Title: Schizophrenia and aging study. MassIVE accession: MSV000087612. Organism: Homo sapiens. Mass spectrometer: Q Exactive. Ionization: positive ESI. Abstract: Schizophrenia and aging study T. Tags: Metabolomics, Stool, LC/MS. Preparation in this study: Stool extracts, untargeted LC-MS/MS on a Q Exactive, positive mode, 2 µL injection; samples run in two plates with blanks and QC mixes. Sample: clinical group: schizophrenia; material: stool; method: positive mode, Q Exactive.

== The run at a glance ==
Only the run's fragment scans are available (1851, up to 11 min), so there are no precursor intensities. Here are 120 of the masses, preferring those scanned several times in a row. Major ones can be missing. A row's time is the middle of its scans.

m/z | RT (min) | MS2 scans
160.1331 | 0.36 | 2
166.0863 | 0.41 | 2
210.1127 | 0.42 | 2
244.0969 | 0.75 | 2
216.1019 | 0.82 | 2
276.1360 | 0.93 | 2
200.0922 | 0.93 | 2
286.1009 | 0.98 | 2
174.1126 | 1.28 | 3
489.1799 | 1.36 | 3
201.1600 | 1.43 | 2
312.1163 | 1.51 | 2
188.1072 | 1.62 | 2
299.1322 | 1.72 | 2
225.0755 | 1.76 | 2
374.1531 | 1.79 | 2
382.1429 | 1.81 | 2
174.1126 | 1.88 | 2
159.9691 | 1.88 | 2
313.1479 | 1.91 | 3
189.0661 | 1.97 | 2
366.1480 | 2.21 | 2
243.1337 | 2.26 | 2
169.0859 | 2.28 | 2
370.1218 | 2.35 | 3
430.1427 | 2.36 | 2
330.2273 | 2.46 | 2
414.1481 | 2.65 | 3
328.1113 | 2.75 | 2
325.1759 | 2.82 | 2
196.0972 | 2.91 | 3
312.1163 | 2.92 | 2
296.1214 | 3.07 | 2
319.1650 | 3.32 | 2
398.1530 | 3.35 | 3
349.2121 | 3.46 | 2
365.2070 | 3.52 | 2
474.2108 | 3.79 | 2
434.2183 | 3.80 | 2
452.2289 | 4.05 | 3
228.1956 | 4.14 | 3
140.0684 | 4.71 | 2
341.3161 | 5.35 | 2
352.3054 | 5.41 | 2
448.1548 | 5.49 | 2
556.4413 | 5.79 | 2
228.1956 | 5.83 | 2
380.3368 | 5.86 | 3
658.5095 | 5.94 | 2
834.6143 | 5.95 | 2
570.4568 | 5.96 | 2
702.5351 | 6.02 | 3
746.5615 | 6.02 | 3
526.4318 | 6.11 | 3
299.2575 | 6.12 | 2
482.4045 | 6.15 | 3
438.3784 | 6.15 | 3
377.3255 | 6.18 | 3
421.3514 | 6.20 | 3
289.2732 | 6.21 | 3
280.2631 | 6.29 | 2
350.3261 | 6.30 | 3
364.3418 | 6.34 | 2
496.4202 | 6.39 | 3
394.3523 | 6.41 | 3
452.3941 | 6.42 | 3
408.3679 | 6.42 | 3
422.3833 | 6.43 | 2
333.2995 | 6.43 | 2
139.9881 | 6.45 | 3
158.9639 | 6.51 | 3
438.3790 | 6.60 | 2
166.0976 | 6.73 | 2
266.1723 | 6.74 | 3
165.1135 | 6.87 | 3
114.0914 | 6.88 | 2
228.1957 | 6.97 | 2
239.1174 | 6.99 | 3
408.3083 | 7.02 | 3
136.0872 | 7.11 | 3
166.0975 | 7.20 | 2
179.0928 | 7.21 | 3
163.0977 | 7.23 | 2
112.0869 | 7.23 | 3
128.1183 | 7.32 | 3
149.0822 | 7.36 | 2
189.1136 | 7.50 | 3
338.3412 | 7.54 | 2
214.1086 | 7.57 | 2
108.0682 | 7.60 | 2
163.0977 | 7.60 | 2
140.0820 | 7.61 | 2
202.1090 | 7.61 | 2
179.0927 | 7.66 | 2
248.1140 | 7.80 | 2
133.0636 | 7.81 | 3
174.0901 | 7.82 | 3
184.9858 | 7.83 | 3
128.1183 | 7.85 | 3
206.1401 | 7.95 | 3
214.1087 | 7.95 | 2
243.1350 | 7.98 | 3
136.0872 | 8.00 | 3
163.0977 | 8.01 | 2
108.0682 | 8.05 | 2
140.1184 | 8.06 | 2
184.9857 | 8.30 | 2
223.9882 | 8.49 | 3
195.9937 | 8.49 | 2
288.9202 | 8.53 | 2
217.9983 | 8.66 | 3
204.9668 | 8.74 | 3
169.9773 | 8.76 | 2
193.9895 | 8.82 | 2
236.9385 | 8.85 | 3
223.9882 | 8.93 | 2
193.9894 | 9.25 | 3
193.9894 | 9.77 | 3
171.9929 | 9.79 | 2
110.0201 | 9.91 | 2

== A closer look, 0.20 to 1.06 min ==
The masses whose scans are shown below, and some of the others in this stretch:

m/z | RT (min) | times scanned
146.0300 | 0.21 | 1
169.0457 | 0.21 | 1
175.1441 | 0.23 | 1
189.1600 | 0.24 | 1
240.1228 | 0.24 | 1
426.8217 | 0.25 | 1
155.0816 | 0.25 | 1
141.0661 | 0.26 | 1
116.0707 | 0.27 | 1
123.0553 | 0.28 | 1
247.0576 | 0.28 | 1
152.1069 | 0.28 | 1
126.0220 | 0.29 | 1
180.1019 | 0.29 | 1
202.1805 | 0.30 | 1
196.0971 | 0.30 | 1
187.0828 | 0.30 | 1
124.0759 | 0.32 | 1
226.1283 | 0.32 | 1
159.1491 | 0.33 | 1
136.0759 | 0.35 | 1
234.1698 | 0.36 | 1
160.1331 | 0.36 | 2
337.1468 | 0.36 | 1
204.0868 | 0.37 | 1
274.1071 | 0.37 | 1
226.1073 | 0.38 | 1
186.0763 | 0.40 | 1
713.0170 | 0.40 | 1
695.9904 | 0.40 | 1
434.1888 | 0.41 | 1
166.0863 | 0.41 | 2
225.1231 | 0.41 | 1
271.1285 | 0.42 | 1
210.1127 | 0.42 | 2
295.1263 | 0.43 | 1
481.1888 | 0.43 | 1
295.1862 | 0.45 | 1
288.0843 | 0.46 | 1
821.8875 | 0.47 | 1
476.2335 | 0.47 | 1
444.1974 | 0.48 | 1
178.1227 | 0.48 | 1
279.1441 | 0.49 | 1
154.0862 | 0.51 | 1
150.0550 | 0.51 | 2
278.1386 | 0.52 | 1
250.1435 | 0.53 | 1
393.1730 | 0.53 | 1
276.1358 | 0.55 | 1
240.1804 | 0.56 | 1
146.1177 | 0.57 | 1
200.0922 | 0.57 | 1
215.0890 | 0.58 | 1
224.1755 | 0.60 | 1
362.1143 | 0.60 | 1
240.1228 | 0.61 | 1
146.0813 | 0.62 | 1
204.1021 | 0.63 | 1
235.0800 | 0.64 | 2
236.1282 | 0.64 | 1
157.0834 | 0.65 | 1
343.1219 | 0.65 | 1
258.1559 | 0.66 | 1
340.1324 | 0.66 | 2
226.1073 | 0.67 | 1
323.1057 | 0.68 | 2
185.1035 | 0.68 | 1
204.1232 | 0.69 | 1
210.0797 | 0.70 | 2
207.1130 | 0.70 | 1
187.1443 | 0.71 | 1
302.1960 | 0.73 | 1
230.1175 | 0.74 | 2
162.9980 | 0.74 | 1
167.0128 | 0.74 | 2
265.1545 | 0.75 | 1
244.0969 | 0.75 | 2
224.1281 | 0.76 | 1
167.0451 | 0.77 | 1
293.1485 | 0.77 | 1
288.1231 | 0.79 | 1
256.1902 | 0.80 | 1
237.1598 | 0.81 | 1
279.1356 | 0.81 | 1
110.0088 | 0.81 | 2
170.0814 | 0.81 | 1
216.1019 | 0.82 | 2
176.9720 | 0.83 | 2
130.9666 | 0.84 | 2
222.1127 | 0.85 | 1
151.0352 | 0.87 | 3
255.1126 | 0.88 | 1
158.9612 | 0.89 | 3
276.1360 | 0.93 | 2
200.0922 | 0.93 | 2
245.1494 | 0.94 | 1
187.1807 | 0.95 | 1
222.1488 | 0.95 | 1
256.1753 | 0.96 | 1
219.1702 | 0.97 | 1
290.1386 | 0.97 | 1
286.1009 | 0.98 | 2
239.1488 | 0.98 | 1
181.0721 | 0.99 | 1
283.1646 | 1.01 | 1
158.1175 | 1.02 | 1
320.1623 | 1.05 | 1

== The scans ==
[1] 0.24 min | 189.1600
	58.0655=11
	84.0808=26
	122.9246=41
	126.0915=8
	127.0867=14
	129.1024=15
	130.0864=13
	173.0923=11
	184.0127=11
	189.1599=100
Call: Composition C9H21N2O2+; not identified further. Class: Carboxylic acids and derivatives. This scan alone may not settle the call.
Fragment ions:
- 58.0655 = C3H8N+ (loss of C6H13NO2)
- 84.0808 = C5H10N+ (loss of C4H11NO2)
- 126.0915 = C7H12NO+
- 127.0867 = C6H11N2O+
- 129.1024 = C6H13N2O+ (loss of C3H8O)
- 130.0864 = C6H12NO2+ (loss of C3H9N)
- 189.1599 = precursor

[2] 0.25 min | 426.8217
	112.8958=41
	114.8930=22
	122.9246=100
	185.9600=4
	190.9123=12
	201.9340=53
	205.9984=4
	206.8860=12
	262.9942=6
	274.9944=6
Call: Reads as inorganic or metal-containing ion.

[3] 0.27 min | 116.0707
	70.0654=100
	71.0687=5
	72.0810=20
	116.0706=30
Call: Tentatively Proline, O=C(O)C1CCCN1 or a related isomer (C5H9NO2, [M+H]+). Class: Carboxylic acids and derivatives.
Fragment ions:
- 70.0654 = C4H8N+ (loss of CH2O2)
- 72.0810 = C4H10N+ (loss of CO2)
- 116.0706 = precursor
Ranked candidates for C5H9NO2 [M+H]+:
- Proline, O=C(O)C1CCCN1: 0.44
- something else: 0.56

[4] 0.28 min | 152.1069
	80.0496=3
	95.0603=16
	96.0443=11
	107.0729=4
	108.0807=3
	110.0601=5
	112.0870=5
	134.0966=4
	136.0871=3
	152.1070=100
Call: Likely formula C9H13NO ([M+H]+, ion C9H14NO+).
Fragment ions:
- 80.0496 = C5H6N+ (loss of C4H8O)
- 96.0443 = C5H6NO+ (loss of C4H8)
- 107.0729 = C7H9N+•
- 108.0807 = C7H10N+ (loss of C2H4O)
- 110.0601 = C6H8NO+ (loss of C3H6)
- 134.0966 = C9H12N+ (loss of H2O)
- 152.1070 = precursor

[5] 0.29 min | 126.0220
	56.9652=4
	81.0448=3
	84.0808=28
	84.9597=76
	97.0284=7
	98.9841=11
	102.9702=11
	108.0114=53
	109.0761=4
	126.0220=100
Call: Composition C2H8NO3S+; not identified further.

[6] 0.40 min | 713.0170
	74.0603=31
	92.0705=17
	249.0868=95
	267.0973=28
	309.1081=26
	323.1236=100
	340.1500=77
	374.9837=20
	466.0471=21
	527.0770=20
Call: Small ions: 92.0705 C3H10NO2+, 74.0603 C3H8NO+.

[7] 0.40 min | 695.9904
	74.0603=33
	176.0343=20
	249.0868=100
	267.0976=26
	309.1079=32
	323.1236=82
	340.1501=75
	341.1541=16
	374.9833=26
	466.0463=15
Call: Small ions: 74.0603 C3H8NO+.

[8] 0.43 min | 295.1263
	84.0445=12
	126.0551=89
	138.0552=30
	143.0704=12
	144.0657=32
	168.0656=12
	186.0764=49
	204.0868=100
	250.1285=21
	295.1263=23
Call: Ion formula probably C12H20N2NaO5+. Another ion of the same compound would help confirm this.
Fragment ions:
- 84.0445 = C4H6NO+
- 126.0551 = C6H8NO2+ (loss of C6H12NNaO3)
- 138.0552 = C7H8NO2+ (loss of C5H12NNaO3)
- 143.0704 = C7H11O3+ (loss of C5H9N2NaO2)
- 144.0657 = C6H10NO3+ (loss of C6H10NNaO2)
- 168.0656 = C8H10NO3+ (loss of C4H10NNaO2)
- 186.0764 = C8H12NO4+ (loss of C4H8NNaO)
- 204.0868 = C8H14NO5+ (loss of C4H6NNa)
- 295.1263 = precursor

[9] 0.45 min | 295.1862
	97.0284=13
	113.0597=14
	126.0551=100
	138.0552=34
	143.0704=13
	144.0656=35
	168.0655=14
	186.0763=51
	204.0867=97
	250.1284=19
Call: Likely formula C12H23NO6 ([M+NH4]+, ion C12H27N2O6+). Class: Organooxygen compounds.
Fragment ions:
- 97.0284 = C5H5O2+
- 113.0597 = C6H9O2+
- 126.0551 = C6H8NO2+
- 138.0552 = C7H8NO2+
- 143.0704 = C7H11O3+
- 144.0656 = C6H10NO3+
- 250.1284 = C10H20NO6+ (loss of C2H7N)
Ranked candidates for C12H23NO6 [M+NH4]+:
- CCC(C)OC1OC(CO)C(O)C(O)C1NC(C)=O: 0.09
- CCCCOC1OC(CO)C(O)C(O)C1NC(C)=O: 0.09
- tert-Butyl 2-acetamido-2-deoxy-b-glucopyranoside, CC(=O)NC1C(OC(C)(C)C)OC(CO)C(O)C1O: 0.09
- something else: 0.73

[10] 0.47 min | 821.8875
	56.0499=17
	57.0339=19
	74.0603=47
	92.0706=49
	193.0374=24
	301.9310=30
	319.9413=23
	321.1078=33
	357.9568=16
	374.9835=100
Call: Small ions: 92.0706 C3H10NO2+, 74.0603 C3H8NO+, 57.0339 C3H5O+, 56.0499 C3H6N+.

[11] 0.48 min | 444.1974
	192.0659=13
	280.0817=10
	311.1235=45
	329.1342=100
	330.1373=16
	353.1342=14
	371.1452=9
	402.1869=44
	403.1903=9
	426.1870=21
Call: Mass differences fit H2O to 426.1870, C2H2O to 402.1869, C3H9NO2 to 353.1342. Ranked ion formulas (unconfirmed): C19H30N3O9+, score 0.76. The first would be C19H29N3O9 as [M+H]+. If C19H30N3O9+: peaks explained: 426.1870 C19H28N3O8+, 402.1869 C17H28N3O8+, 371.1452 C16H23N2O8+, 353.1342 C16H21N2O7+, 329.1342 C14H21N2O7+, 311.1235 C14H19N2O6+, 280.0817 C13H14NO6+, 192.0659 C10H10NO3+.

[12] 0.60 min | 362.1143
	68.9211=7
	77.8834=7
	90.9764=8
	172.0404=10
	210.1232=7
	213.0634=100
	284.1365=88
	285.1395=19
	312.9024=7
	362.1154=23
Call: Tentatively CC1(C)SC(CNC(=O)C(N)c2ccc(O)cc2)NC1C(=O)O (C15H21N3O4S, [M+Na]+). Class: Carboxylic acids and derivatives. Another ion of the same compound would help confirm this.
Fragment ions:
- 172.0404 = C5H11NNaO2S+ (loss of C10H10N2O2)
- 210.1232 = C10H16N3O2+ (loss of C5H5NaO2S)
- 213.0634 = C10H10N2NaO2+ (loss of C5H11NO2S)
- 284.1365 = C14H19N3NaO2+ (loss of CH2O2S)
- 362.1154 = precursor

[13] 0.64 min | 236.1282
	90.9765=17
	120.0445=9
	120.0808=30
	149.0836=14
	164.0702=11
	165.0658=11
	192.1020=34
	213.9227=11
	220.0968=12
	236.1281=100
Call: Likely formula C13H17NO3 ([M+H]+, ion C13H18NO3+).
Fragment ions:
- 120.0445 = C7H6NO+ (loss of C6H12O2)
- 120.0808 = C8H10N+ (loss of C5H8O3)
- 149.0836 = C9H11NO+•
- 164.0702 = C9H10NO2+ (loss of C4H8O)
- 192.1020 = C11H14NO2+ (loss of C2H4O)
- 220.0968 = C12H14NO3+ (loss of CH4)
- 236.1281 = precursor

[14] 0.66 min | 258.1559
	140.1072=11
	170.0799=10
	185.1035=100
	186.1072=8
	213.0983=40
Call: Mass differences fit C2H7N to 213.0983.

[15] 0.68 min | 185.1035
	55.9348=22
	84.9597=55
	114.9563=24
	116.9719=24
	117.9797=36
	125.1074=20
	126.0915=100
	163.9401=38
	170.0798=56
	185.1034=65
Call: Ion formula probably C7H13N4O2+. Possibly formed in the source.

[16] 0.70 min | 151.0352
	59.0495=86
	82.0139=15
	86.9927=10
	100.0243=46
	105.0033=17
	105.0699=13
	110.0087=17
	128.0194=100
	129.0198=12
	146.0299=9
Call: Likely magnesium adduct ion: MgC5H7N2O2+. This scan alone may not settle the call.

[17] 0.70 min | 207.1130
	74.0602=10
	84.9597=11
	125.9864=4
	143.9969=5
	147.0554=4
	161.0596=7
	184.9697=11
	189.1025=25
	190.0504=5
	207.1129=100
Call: Ion formula probably C11H15N2O2+.
Fragment ions:
- 74.0602 = C3H8NO+ (loss of C8H7NO)
- 147.0554 = C8H7N2O+ (loss of C3H8O)
- 161.0596 = C10H9O2+ (loss of CH6N2)
- 189.1025 = C11H13N2O+ (loss of H2O)
- 207.1129 = precursor

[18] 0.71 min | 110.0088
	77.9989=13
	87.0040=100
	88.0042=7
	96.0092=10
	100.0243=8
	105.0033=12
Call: Likely magnesium adduct ion: MgC3H4NO2+.

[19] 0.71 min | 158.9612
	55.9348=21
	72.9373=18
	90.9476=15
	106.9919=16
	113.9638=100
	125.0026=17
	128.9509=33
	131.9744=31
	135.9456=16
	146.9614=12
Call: Reads as inorganic or metal-containing ion.

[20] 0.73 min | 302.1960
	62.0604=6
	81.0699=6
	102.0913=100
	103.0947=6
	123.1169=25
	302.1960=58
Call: Tentatively CC1(C)CC(OC(=O)CCC(=O)O)CC(C)(C)N1CCO (C15H27NO5, [M+H]+).
Fragment ions:
- 62.0604 = C2H8NO+
- 81.0699 = C6H9+
- 102.0913 = C5H12NO+
- 123.1169 = C9H15+ (loss of C6H13NO5)
- 302.1960 = precursor
Ranked candidates for C15H27NO5 [M+H]+:
- CC1(C)CC(OC(=O)CCC(=O)O)CC(C)(C)N1CCO: 0.66
- CC1(C)CC(O)CC(C)(C)N1CCOC(=O)CCC(=O)O: 0.05
- CCON1C(C)(C)CC(OC(=O)CCC(=O)O)CC1(C)C: 0.04
- CC(O)N1C(C)(C)CC(OC(=O)CCC(=O)O)CC1(C)C: 0.03
- something else: 0.22

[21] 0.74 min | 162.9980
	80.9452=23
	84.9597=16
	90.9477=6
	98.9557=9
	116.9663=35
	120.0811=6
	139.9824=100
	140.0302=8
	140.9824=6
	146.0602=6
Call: Reads as inorganic or metal-containing ion.

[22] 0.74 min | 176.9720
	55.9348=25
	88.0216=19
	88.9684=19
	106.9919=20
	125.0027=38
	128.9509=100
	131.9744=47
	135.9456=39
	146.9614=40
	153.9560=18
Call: Reads as inorganic or metal-containing ion.

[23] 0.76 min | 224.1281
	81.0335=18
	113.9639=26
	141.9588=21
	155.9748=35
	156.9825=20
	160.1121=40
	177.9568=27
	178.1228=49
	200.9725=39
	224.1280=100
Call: Composition C12H18NO3+; not identified further.

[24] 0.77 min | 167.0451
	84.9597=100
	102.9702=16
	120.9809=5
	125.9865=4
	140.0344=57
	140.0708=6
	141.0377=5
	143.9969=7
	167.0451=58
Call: Composition C7H7N2O3+; not identified further. This scan alone may not settle the call.

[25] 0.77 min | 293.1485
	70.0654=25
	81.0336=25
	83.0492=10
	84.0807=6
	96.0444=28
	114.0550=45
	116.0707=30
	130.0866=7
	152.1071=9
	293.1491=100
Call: Small ions: 152.1071 C9H14NO+, 130.0866 C6H12NO2+, 116.0707 C5H10NO2+, 114.0550 C5H8NO2+, 96.0444 C5H6NO+, 84.0807 C5H10N+, 83.0492 C5H7O+, 81.0336 C5H5O+, 70.0654 C4H8N+. Ranked ion formulas (unconfirmed): C15H21N2O4+, score 0.11.

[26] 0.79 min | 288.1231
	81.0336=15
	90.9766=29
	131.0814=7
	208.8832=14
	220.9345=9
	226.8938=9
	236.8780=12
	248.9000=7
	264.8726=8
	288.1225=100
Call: Ion formula probably C16H18NO4+. This scan alone may not settle the call.

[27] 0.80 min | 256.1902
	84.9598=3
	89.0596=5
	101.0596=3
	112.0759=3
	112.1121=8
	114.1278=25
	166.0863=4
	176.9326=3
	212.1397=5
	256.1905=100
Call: Likely formula C14H25NO3 ([M+H]+, ion C14H26NO3+).
Fragment ions:
- 101.0596 = C5H9O2+ (loss of C9H17NO)
- 112.0759 = C6H10NO+ (loss of C8H16O2)
- 112.1121 = C7H14N+ (loss of C7H12O3)
- 114.1278 = C7H16N+ (loss of C7H10O3)
- 256.1905 = precursor
Ranked candidates for C14H25NO3 [M+H]+:
- 2-[butyl(cyclopropyl)carbamoyl]-3,3-dimethylbutanoic acid, CCCCN(C(=O)C(C(=O)O)C(C)(C)C)C1CC1: 0.08
- CC(C)CN(C(=O)C(C(=O)O)C(C)(C)C)C1CC1: 0.03
- something else: 0.89

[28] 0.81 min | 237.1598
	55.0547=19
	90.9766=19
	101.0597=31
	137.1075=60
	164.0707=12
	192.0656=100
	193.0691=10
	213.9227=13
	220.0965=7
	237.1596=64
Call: Composition C13H21N2O2+; not identified further. This scan alone may not settle the call.

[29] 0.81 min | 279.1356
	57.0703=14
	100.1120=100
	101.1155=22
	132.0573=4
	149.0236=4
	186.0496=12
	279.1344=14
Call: Small ions: 100.1120 C6H14N+, 57.0703 C4H9+.

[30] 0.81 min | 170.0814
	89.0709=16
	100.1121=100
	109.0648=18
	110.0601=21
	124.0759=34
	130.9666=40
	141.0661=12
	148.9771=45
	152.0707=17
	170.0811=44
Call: Likely formula C8H11NO3 ([M+H]+, ion C8H12NO3+). Some main peaks are unassigned, so the spectrum may be mixed.

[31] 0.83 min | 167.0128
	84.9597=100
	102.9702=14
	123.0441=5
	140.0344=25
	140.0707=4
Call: Likely calcium adduct ion: CaC5H7N2O2+.

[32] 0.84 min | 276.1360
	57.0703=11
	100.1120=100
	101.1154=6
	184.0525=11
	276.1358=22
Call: Ranked ion formulas (unconfirmed): C12H23NO4P+, score 0.63. If C12H23NO4P+: fragment formulas: 100.1120 C6H14N+, 57.0703 C4H9+.

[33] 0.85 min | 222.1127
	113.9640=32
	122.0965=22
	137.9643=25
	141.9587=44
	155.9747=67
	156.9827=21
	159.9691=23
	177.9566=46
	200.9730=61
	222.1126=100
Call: Ion formula probably C12H16NO3+.

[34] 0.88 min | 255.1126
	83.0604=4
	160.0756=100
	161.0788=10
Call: Ranked ion formulas (unconfirmed): C15H15N2O2+, score 0.70. The first would be C15H14N2O2 as [M+H]+. If C15H15N2O2+: fragment formulas: 160.0756 C10H10NO+, 83.0604 C4H7N2+.

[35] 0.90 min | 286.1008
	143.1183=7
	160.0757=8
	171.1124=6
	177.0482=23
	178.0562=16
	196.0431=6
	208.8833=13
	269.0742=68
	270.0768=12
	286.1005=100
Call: Ion formula probably C15H16N3OS+.
Fragment ions:
- 160.0757 = C10H10NO+ (loss of C5H6N2S)
- 177.0482 = C9H9N2S+ (loss of C6H7NO)
- 178.0562 = C9H10N2S+•
- 269.0742 = C15H13N2OS+ (loss of NH3)
- 286.1005 = precursor
Ranked candidates for C15H15N3OS [M+H]+:
- O=C1NC(c2cccnc2)Nc2sc3c(c21)CCCC3: 0.14
- CCc1nc2scc(-c3ccc(C)cc3)c2c(=O)n1N: 0.03
- something else: 0.83

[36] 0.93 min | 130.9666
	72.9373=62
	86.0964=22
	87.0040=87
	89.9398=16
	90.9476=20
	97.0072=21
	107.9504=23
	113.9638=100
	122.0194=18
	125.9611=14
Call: Likely iron adduct ion: FeC2H5NO2+.

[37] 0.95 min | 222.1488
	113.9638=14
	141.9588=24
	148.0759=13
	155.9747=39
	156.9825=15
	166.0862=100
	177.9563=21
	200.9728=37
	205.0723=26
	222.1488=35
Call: Composition C13H20NO2+; not identified further. Some main peaks are unassigned, so the spectrum may be mixed.

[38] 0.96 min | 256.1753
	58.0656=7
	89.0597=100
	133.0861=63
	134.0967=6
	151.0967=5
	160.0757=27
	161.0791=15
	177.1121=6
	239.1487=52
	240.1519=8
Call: Tentatively pentaethylene glycol, OCCOCCOCCOCCOCCO (C10H22O6, [M+NH4]+).
Fragment ions:
- 89.0597 = C4H9O2+
- 133.0861 = C6H13O3+
- 151.0967 = C6H15O4+ (loss of C4H11NO2)
- 177.1121 = C8H17O4+
- 239.1487 = C10H23O6+ (loss of NH3)
Ranked candidates for C10H22O6 [M+NH4]+:
- pentaethylene glycol, OCCOCCOCCOCCOCCO: 0.54
- something else: 0.46

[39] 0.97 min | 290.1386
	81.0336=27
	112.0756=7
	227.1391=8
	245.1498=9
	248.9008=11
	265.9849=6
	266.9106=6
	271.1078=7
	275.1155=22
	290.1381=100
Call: Likely formula C16H19NO4 ([M+H]+, ion C16H20NO4+).

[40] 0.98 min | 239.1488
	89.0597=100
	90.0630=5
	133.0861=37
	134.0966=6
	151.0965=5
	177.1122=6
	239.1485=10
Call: Elutes with scan 38, and together they fit one molecule, C10H22O6, as [M+NH4]+ there and [M+H]+ here. [M+H]+ of C10H22O6, probably pentaethylene glycol, OCCOCCOCCOCCOCCO. Class: Organooxygen compounds.
Fragment ions:
- 89.0597 = C4H9O2+ (piece *CCOCCO)
- 133.0861 = C6H13O3+ (piece *CCOCCOCCO)
- 151.0965 = C6H15O4+ (piece *OCCOCCOCCO)
- 177.1122 = C8H17O4+ (piece *CCOCCOCCOCCO)
- 239.1485 = precursor
Ranked candidates for C10H22O6 [M+H]+:
- pentaethylene glycol, OCCOCCOCCOCCOCCO: 0.87
- something else: 0.13

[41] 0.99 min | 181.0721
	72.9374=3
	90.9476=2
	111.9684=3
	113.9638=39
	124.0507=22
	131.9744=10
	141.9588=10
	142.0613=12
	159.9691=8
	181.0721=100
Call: Composition C7H9N4O2+; not identified further.

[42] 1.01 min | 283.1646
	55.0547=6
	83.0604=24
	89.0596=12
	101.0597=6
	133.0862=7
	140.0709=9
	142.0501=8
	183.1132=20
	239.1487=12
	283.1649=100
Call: Ion formula probably C14H23N2O4+. Another ion of the same compound would help confirm this.
Fragment ions:
- 55.0547 = C4H7+
- 83.0604 = C4H7N2+
- 101.0597 = C5H9O2+ (loss of C9H14N2O2)
- 140.0709 = C7H10NO2+ (loss of C7H13NO2)
- 142.0501 = C6H8NO3+ (loss of C8H15NO)
- 183.1132 = C9H15N2O2+ (loss of C5H8O2)
- 283.1649 = precursor

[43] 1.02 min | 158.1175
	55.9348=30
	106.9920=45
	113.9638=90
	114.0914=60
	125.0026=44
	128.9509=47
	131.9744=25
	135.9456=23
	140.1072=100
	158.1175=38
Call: Composition C8H16NO2+; not identified further. Some main peaks are unassigned, so the spectrum may be mixed.

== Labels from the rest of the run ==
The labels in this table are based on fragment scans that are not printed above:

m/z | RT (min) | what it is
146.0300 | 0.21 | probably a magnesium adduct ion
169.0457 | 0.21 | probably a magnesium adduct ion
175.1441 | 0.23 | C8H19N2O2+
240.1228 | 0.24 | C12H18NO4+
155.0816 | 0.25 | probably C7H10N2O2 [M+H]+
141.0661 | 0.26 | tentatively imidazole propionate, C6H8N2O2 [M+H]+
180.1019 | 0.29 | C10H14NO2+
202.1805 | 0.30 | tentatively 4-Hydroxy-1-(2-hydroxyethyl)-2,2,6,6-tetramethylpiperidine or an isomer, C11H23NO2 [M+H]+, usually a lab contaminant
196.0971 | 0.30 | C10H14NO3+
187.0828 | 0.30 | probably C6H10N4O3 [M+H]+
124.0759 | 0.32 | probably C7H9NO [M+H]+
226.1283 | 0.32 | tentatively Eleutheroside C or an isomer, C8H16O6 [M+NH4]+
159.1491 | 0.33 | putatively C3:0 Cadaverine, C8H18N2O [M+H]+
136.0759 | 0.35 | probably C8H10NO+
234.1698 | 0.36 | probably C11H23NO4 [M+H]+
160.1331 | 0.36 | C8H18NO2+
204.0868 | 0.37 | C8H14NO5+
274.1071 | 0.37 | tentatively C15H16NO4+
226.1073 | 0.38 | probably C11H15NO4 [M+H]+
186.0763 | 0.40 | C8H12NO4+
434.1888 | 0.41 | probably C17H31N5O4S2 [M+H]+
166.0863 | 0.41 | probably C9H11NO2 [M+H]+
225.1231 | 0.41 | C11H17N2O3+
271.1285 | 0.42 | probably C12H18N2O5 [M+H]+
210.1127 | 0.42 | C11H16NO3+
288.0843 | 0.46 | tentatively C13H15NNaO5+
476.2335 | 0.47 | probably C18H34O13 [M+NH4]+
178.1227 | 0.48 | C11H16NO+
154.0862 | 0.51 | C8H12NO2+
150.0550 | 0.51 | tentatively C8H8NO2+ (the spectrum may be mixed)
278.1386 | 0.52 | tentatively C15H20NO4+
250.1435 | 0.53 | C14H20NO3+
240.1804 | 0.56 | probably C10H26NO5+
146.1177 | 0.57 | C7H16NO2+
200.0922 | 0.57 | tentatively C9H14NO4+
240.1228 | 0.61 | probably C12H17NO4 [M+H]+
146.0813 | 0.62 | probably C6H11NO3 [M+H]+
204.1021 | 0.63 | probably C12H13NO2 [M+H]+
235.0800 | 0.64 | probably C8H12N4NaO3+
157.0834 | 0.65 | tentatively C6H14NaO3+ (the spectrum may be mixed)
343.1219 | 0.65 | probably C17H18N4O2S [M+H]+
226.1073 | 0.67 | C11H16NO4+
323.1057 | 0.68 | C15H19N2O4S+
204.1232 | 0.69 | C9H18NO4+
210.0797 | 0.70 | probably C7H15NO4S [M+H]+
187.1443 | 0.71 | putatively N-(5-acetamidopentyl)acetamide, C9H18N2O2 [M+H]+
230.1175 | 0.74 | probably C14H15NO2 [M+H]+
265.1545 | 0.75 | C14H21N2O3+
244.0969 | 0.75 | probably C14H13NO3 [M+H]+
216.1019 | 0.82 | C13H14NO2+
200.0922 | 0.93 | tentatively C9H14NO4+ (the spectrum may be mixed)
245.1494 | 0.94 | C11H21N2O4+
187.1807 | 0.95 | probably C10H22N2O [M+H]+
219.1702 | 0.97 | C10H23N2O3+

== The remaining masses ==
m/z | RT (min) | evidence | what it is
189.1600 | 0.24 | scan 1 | probably C9H21N2O2+
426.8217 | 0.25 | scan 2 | probably an inorganic or metal-containing ion
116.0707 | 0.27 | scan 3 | tentatively Proline or an isomer, C5H9NO2 [M+H]+
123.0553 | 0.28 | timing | probably [M+H-H2O]+ of the molecule that gives 141.0661 (tentatively imidazole propionate)
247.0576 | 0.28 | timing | probably [M+K]+ of the molecule that gives 226.1283 (tentatively Eleutheroside C or an isomer)
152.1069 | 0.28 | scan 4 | probably C9H13NO [M+H]+
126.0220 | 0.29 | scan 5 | probably C2H8NO3S+
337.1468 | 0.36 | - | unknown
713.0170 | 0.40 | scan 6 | unknown
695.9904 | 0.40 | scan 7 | unknown
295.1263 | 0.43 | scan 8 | tentatively C12H20N2NaO5+
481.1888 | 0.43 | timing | probably [M+Na]+ of the molecule that gives 476.2335 (C18H34O13)
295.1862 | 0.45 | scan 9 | probably C12H23NO6 [M+NH4]+
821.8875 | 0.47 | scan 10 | unknown
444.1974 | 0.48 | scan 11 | unknown
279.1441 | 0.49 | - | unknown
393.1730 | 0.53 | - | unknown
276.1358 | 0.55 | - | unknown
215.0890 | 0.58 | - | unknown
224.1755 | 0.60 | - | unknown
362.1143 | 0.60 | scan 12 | tentatively CC1(C)SC(CNC(=O)C(N)c2ccc(O)cc2)NC1C(=O)O, C15H21N3O4S [M+Na]+
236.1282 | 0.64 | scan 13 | probably C13H17NO3 [M+H]+
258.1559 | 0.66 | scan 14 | unknown
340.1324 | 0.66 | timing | probably [M+H]+ of the molecule that gives 362.1143 (tentatively CC1(C)SC(CNC(=O)C(N)c2ccc(O)cc2)NC1C(=O)O)
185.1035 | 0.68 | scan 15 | tentatively C7H13N4O2+
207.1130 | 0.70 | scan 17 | tentatively C11H15N2O2+
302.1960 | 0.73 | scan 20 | tentatively CC1(C)CC(OC(=O)CCC(=O)O)CC(C)(C)N1CCO, C15H27NO5 [M+H]+, usually a lab contaminant
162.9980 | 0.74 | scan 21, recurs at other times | probably an inorganic or metal-containing ion (perhaps background, or a peak's tail)
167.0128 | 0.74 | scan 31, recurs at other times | probably a calcium adduct ion (perhaps background, or a peak's tail)
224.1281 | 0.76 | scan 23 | probably C12H18NO3+
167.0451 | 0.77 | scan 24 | probably C7H7N2O3+
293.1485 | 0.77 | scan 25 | unknown
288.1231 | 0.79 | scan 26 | tentatively C16H18NO4+
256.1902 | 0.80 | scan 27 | probably C14H25NO3 [M+H]+
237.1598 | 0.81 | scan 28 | probably C13H21N2O2+
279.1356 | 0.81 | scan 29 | unknown
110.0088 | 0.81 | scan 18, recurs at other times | probably a magnesium adduct ion (perhaps background, or a peak's tail)
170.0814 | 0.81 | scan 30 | probably C8H11NO3 [M+H]+ (the spectrum may be mixed)
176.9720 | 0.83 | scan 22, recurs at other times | probably an inorganic or metal-containing ion (perhaps background, or a peak's tail)
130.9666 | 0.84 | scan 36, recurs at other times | probably an iron adduct ion (perhaps background, or a peak's tail)
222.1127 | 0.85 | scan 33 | tentatively C12H16NO3+
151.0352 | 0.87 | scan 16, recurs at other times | probably a magnesium adduct ion (perhaps background, or a peak's tail)
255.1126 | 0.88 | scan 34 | unknown
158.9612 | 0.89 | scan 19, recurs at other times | probably an inorganic or metal-containing ion (perhaps background, or a peak's tail)
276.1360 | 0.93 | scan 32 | unknown
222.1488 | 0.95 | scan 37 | probably C13H20NO2+ (the spectrum may be mixed)
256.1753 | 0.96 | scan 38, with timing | probably [M+NH4]+ of the molecule that gives 239.1488 (likely pentaethylene glycol), usually a lab contaminant
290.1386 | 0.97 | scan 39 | probably C16H19NO4 [M+H]+
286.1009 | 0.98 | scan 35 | tentatively C15H16N3OS+
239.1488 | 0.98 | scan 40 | likely pentaethylene glycol, C10H22O6 [M+H]+, usually a lab contaminant
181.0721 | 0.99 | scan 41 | probably C7H9N4O2+
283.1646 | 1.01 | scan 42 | tentatively C14H23N2O4+
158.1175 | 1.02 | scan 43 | probably C8H16NO2+ (the spectrum may be mixed)
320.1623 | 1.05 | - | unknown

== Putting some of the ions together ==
- At 0.26 min, 2 masses probably come from one molecule, tentatively imidazole propionate (C6H8N2O2): 141.0661 [M+H]+ and 123.0553 [M+H-H2O]+.
- At 0.32 min, 2 masses probably come from one molecule, tentatively Eleutheroside C or an isomer (C8H16O6): 226.1283 [M+NH4]+ and 247.0576 [M+K]+.
- At 0.47 min, 2 masses probably come from one molecule, C18H34O13: 476.2335 [M+NH4]+ and 481.1888 [M+Na]+.
- At 0.60 min, 2 masses probably come from one molecule, tentatively CC1(C)SC(CNC(=O)C(N)c2ccc(O)cc2)NC1C(=O)O (C15H21N3O4S): 362.1143 [M+Na]+ and 340.1324 [M+H]+.
- At 0.98 min, 2 masses probably come from one molecule, likely pentaethylene glycol (C10H22O6), usually a lab contaminant: 239.1488 [M+H]+ and 256.1753 [M+NH4]+.